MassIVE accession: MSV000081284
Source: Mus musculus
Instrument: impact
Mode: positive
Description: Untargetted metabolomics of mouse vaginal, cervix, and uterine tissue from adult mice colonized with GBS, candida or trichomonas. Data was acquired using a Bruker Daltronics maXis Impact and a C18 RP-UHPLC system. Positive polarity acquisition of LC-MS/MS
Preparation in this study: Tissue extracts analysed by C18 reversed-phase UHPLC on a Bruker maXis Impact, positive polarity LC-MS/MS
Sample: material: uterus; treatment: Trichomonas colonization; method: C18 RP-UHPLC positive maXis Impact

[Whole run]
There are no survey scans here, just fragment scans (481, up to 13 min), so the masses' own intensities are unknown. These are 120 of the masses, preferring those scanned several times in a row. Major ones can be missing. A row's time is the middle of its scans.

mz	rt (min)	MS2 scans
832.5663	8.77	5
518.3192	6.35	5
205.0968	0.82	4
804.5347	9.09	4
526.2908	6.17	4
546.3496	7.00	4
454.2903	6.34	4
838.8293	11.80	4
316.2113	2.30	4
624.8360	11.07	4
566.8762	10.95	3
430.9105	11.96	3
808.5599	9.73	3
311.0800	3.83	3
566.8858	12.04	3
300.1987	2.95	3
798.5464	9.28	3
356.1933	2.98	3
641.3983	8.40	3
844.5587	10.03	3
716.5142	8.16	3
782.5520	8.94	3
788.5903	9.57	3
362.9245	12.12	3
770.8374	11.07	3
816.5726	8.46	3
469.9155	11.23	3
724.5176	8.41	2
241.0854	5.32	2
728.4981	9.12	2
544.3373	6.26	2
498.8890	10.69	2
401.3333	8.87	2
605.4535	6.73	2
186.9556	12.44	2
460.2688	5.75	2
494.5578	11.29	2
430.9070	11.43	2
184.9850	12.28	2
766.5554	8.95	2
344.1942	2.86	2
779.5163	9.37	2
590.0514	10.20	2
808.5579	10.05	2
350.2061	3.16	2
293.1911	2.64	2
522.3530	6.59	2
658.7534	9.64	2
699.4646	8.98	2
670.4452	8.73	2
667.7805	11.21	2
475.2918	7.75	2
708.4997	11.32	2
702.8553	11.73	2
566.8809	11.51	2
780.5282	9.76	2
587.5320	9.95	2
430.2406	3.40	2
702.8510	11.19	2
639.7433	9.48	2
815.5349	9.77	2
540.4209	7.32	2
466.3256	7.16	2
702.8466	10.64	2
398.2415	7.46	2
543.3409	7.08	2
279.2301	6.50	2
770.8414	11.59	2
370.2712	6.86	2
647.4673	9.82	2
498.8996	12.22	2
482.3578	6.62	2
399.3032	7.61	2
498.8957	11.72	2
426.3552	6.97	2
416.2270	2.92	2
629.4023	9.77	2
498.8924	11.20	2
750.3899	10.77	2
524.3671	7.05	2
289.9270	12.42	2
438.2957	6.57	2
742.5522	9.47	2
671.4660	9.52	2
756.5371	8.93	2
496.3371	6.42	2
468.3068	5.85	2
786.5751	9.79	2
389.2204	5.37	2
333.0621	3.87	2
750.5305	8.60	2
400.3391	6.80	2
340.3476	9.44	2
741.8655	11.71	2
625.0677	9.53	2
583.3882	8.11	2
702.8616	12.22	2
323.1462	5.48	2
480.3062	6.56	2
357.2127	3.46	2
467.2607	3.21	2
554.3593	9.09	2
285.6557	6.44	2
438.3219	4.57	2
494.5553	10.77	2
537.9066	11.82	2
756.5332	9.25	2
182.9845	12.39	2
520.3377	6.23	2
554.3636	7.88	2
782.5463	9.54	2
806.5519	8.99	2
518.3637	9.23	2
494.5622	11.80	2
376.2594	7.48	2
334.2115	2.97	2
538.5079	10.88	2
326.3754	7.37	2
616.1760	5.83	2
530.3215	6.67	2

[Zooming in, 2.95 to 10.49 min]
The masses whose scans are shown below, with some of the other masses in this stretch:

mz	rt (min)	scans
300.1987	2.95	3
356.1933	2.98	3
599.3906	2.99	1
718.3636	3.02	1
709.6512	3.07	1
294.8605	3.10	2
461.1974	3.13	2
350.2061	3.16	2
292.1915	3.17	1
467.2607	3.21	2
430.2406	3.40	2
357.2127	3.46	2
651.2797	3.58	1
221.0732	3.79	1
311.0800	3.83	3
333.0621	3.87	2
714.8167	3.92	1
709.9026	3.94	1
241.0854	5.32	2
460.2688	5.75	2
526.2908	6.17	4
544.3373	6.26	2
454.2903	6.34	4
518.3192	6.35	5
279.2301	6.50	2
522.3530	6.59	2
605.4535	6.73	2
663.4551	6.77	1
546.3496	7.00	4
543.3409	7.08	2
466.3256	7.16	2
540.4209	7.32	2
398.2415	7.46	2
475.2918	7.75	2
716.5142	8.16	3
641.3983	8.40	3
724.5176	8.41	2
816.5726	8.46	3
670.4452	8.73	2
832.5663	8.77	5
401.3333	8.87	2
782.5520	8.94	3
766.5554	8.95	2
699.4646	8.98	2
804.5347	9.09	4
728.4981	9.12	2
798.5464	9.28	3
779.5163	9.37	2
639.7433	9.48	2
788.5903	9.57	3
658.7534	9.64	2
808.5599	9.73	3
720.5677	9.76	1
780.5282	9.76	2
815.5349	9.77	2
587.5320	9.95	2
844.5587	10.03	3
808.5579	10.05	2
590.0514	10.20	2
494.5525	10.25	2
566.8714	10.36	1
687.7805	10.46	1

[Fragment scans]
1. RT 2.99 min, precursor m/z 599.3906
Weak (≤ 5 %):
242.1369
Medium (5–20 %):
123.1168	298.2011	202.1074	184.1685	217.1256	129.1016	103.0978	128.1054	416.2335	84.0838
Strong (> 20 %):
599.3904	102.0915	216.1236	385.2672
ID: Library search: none. No formula scored well. Low-mass fragments fit 123.1168 C9H15+, 103.0978 C3H11N4+.

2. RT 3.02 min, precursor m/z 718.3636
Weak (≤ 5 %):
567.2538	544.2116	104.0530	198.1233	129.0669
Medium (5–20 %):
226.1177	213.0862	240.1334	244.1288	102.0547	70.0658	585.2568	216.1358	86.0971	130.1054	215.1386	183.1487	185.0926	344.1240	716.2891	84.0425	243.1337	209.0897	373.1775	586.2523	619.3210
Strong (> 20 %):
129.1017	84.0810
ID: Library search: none. No formula scored well. Low-mass fragments fit 102.0547 C4H8NO2+, 86.0971 C5H12N+, 84.0810 C5H10N+, 70.0658 C4H8N+.

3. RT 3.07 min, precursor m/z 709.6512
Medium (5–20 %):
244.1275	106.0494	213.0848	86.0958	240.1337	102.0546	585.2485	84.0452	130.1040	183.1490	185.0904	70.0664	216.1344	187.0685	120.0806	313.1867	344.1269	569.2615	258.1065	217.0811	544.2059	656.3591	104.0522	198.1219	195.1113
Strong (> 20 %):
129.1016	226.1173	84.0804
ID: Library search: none. No formula scored well. Low-mass fragments fit 120.0806 C8H10N+, 106.0494 C3H8NO3+, 102.0546 C4H8NO2+, 86.0958 C5H12N+, 84.0804 C5H10N+, 84.0452 C4H6NO+, 70.0664 C4H8N+.

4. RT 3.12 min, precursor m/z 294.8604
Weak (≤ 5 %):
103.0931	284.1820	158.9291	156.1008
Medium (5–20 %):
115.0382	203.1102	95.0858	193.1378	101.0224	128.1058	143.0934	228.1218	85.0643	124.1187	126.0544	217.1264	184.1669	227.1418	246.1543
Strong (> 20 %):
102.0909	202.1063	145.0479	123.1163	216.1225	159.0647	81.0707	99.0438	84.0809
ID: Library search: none. No formula scored well. Low-mass fragments fit 84.0809 C5H10N+, 81.0707 C6H9+.

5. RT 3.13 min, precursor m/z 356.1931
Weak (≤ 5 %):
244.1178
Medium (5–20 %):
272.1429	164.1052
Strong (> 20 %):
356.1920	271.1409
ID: C18H27N3NaO3+; most likely C18H27N3O3 as [M+Na]+. No structure assigned. This ion alone may not settle the call.

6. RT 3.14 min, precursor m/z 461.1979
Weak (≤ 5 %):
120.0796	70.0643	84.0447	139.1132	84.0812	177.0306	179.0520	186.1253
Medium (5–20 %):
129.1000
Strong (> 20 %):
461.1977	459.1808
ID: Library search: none. Formula candidates: C26H29N4O2S+, score 0.10. Low-mass fragments fit 84.0812 C5H10N+, 84.0447 C4H6NO+, 70.0643 C4H8N+.

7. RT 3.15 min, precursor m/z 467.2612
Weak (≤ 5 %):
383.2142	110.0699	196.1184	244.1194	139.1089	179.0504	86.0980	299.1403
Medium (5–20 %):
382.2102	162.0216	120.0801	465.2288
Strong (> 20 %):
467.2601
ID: C24H36N4NaO4+; most likely C24H36N4O4 as [M+Na]+. No structure assigned. A better scan would help confirm this.
Peaks:
  120.0801: C8H10N+
  139.1089: C7H16NaO+
  467.2601: C24H36N4NaO4+ precursor
Structure candidates for C24H36N4O4 [M+Na]+, most likely first:
  CC(C)NC(=O)N1CCC(CC(=O)O)C(CCN2CC3CC(C2)c2cccc(=O)n2C3)C1 (9%)
  CCCNC(=O)N(C)CC1Oc2ncc(C3=CCCC3)cc2C(=O)N(C(C)CO)CC1C (4%)
  not listed (87%)

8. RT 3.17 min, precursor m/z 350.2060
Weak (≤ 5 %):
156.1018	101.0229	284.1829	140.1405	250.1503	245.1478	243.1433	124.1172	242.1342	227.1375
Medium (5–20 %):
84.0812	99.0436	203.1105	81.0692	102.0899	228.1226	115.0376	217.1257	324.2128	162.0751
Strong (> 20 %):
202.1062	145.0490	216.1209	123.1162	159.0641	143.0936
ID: C18H28N3O4+; most likely C18H27N3O4 as [M+H]+. No structure assigned. A better scan would help confirm this.
Peaks:
  81.0692: C6H9+
  84.0812: C5H10N+
  99.0436: C5H7O2+
  101.0229: C4H5O3+
  102.0899: C5H12NO+
  115.0376: C5H7O3+
  123.1162: C9H15+
  145.0490: C6H9O4+
  156.1018: C8H14NO2+
  159.0641: C7H11O4+
  162.0751: C6H12NO4+
  202.1062: C9H16NO4+
  216.1209: C10H18NO4+
  228.1226: C11H18NO4+
  284.1829: C15H26NO4+ (loss of C3H2N2)
Structure candidates for C18H27N3O4 [M+H]+, most likely first:
  Leu-Ala-Phe, CC(C)CC(N)C(=O)NC(C)C(=O)NC(Cc1ccccc1)C(=O)O (6%)
  Phe-Ala-Ile, CCC(C)C(NC(=O)C(C)NC(=O)C(N)Cc1ccccc1)C(=O)O (6%)
  Phe-Ile-Ala, CCC(C)C(NC(=O)C(N)Cc1ccccc1)C(=O)NC(C)C(=O)O (4%)
  Ala-Phe-Leu, CC(C)CC(NC(=O)C(Cc1ccccc1)NC(=O)C(C)N)C(=O)O (4%)
  Phe-Leu-Ala, CC(C)CC(NC(=O)C(N)Cc1ccccc1)C(=O)NC(C)C(=O)O (4%)
  not listed (76%)

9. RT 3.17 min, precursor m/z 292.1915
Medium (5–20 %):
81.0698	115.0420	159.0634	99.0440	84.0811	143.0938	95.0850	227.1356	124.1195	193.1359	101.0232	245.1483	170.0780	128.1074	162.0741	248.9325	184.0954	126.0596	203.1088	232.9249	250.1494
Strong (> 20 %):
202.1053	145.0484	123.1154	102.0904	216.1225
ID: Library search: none. No formula scored well. Low-mass fragments fit 84.0811 C5H10N+, 81.0698 C6H9+.

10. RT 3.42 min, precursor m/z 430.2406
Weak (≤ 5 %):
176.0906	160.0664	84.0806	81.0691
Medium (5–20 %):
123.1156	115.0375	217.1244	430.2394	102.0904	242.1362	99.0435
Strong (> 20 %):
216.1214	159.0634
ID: [M+H]+ of C21H35NO8, probably COC(=O)CCC(=O)OCCN1C(C)(C)CC(OC(=O)CCC(=O)OC)CC1(C)C. Likely class: Carboxylic acids and derivatives.
Peaks:
  99.0435: C5H7O2+
  102.0904: C5H12NO+
  115.0375: C5H7O3+ from *C(=O)CCC(=O)OC
  123.1156: C9H15+
  159.0634: C7H11O4+ from *CCOC(=O)CCC(=O)OC
  216.1214: C10H18NO4+
  242.1362: C12H20NO4+
  430.2394: C21H36NO8+ precursor
Structure candidates for C21H35NO8 [M+H]+, most likely first:
  COC(=O)CCC(=O)OCCN1C(C)(C)CC(OC(=O)CCC(=O)OC)CC1(C)C (78%)
  not listed (22%)

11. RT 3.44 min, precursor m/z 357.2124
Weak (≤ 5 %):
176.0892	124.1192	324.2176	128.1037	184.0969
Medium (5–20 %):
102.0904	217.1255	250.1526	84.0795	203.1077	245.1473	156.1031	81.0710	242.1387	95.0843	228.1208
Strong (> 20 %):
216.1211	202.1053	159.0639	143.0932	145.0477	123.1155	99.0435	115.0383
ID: Probably not a sample metabolite as such: magnesium adduct ion, MgC17H34N2O2Cl+.

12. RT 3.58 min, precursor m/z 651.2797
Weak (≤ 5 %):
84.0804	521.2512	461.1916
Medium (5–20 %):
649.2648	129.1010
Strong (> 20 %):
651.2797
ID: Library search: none. No formula scored well. Low-mass fragments fit 84.0804 C5H10N+.

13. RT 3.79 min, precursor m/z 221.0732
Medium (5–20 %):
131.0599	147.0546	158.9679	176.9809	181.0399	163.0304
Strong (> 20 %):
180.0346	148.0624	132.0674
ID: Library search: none. Formula candidates: C11H13N2OS+, score 0.83. Top candidate: [M+H]+ of C11H12N2OS. If C11H13N2OS+: assigned product ions: 163.0304 C8H7N2S+, 147.0546 C8H7N2O+, 131.0599 C8H7N2+.

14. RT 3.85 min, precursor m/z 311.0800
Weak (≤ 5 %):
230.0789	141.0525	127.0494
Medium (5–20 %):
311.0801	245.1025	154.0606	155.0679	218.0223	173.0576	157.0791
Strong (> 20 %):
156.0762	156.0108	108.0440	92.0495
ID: [M+H]+ of C12H14N4O4S, probably Sulfadimethoxine, COc1cc(NS(=O)(=O)c2ccc(N)cc2)nc(OC)n1. Likely class: Benzene and substituted derivatives.
Peaks:
  92.0495: C6H6N+ from *c1ccc(N)cc1
  108.0440: C6H6NO+
  154.0606: C6H8N3O2+ from *Nc1cc(OC)nc(OC)n1
  156.0108: C6H6NO2S+ from *S(=O)(=O)c1ccc(N)cc1
  156.0762: C6H10N3O2+ from *Nc1cc(OC)nc(OC)n1
  218.0223: C6H8N3O4S+ from *S(=O)(=O)Nc1cc(OC)nc(OC)n1
  245.1025: C12H13N4O2+ (loss of H2O2S)
  311.0801: C12H15N4O4S+ precursor
Structure candidates for C12H14N4O4S [M+H]+, most likely first:
  Sulfadimethoxine, COc1cc(NS(=O)(=O)c2ccc(N)cc2)nc(OC)n1 (79%)
  sulphamoprine, COc1cc(OC)nc(NS(=O)(=O)c2ccc(N)cc2)n1 (9%)
  Sulfadoxine, COc1ncnc(NS(=O)(=O)c2ccc(N)cc2)c1OC (5%)
  not listed (7%)

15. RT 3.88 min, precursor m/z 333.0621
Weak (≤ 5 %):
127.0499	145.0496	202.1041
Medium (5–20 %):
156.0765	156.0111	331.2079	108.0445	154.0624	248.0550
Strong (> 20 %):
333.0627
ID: Comes out with scan 14, and together they fit one molecule, C12H14N4O4S, as [M+H]+ there and [M+Na]+ here. Tentatively Sulfadimethoxine, COc1cc(NS(=O)(=O)c2ccc(N)cc2)nc(OC)n1 or a related isomer (C12H14N4O4S, [M+Na]+). Likely class: Benzene and substituted derivatives. A better scan would help confirm this.
Peaks:
  108.0445: C6H6NO+
  156.0111: C6H6NO2S+
  333.0627: C12H14N4NaO4S+ precursor
Structure candidates for C12H14N4O4S [M+Na]+, most likely first:
  Sulfadimethoxine, COc1cc(NS(=O)(=O)c2ccc(N)cc2)nc(OC)n1 (37%)
  Sulfadoxine, COc1ncnc(NS(=O)(=O)c2ccc(N)cc2)c1OC (27%)
  sulphamoprine, COc1cc(OC)nc(NS(=O)(=O)c2ccc(N)cc2)n1 (7%)
  not listed (29%)

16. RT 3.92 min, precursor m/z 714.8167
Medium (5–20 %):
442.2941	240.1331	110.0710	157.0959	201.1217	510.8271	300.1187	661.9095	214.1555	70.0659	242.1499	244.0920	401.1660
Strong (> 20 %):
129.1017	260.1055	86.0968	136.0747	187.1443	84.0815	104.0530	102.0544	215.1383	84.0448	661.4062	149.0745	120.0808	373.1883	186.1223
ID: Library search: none. No formula scored well. Low-mass fragments fit 120.0808 C8H10N+, 102.0544 C4H8NO2+, 86.0968 C5H12N+, 84.0815 C5H10N+, 84.0448 C4H6NO+, 70.0659 C4H8N+.

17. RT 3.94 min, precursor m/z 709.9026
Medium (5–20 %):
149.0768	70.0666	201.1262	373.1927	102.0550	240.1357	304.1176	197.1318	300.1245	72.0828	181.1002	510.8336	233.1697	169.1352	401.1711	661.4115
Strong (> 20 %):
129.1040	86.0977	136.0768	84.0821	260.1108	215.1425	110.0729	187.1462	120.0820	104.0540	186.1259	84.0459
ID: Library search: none. No formula scored well. Low-mass fragments fit 102.0550 C4H8NO2+, 84.0821 C5H10N+.

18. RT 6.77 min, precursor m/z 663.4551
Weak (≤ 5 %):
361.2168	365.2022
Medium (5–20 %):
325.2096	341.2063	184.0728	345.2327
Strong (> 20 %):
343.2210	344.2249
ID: Tentatively Grindelic acid, CC1=CCC2C(C)(C)CCCC2(C)C12CCC(C)(CC(=O)O)O2 or a related isomer (C20H32O3, [2M+Na]+). This ion alone may not settle the call.
Peaks:
  325.2096: C20H30NaO2+
  343.2210: C20H32NaO3+
  361.2168: C25H29O2+

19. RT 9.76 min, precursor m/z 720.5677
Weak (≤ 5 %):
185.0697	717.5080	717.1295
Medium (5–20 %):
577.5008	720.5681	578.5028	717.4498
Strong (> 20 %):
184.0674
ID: Ion formula probably C39H80N2O7P+. What was isolated is the M+1 isotope of that ion.

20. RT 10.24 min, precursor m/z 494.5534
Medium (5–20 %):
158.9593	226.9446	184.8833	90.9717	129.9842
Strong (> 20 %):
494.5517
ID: Likely inorganic or metal-containing ion. A better scan would help confirm this.

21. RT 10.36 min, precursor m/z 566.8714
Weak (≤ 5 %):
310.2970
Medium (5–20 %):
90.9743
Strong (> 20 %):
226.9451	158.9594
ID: Likely inorganic or metal-containing ion.

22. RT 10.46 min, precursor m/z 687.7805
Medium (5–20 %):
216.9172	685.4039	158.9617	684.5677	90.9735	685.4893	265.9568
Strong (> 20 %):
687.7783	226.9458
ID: Likely inorganic or metal-containing ion.

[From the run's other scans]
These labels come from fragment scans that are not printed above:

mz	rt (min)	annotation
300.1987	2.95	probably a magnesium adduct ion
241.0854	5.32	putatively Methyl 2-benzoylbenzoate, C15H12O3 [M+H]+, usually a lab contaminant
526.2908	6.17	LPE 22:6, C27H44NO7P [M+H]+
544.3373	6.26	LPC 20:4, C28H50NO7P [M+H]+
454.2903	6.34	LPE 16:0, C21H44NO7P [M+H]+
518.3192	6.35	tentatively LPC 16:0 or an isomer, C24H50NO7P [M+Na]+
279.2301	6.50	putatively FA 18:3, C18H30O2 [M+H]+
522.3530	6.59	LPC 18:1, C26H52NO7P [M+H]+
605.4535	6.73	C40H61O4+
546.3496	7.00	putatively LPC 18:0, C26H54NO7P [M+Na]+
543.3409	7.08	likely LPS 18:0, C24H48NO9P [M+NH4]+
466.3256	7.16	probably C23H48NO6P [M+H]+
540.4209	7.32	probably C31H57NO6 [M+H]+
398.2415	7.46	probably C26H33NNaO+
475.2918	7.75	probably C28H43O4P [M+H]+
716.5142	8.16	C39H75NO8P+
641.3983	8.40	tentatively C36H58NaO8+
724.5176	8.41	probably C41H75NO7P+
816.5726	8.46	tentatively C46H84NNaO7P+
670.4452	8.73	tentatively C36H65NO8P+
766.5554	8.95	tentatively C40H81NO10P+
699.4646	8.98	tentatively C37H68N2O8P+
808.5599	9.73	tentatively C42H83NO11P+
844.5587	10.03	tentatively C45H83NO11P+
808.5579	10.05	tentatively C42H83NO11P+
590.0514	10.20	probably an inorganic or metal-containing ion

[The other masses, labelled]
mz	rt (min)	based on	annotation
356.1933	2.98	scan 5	probably C18H27N3O3 [M+Na]+
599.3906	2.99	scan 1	unknown
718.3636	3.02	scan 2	unknown
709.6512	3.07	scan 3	unknown
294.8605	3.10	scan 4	unknown
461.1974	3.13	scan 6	unknown
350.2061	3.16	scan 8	probably C18H27N3O4 [M+H]+
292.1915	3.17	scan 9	unknown
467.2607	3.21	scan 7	probably C24H36N4O4 [M+Na]+
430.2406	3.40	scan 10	likely COC(=O)CCC(=O)OCCN1C(C)(C)CC(OC(=O)CCC(=O)OC)CC1(C)C, C21H35NO8 [M+H]+, usually a lab contaminant
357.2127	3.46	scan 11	probably a magnesium adduct ion
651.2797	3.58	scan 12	unknown
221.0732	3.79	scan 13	unknown
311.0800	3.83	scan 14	likely Sulfadimethoxine, C12H14N4O4S [M+H]+, often an added standard
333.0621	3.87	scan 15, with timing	probably [M+Na]+ of the molecule that gives 311.0800 (likely Sulfadimethoxine), often an added standard
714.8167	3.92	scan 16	unknown
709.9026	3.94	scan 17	unknown
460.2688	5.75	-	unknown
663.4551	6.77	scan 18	tentatively Grindelic acid or an isomer, C20H32O3 [2M+Na]+
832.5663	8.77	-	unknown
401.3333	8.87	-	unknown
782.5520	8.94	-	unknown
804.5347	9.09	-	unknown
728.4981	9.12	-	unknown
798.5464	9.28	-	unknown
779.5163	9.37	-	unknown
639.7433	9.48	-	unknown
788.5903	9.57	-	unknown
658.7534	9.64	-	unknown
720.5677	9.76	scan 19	perhaps an isotope peak of C39H80N2O7P+
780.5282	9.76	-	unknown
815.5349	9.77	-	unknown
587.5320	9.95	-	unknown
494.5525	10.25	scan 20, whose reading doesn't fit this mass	unknown
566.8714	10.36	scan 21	probably an inorganic or metal-containing ion
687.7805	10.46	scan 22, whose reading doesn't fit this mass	unknown

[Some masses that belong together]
- At 3.83 min, 2 masses probably come from one molecule, likely Sulfadimethoxine (C12H14N4O4S), often an added standard: 311.0800 [M+H]+ and 333.0621 [M+Na]+.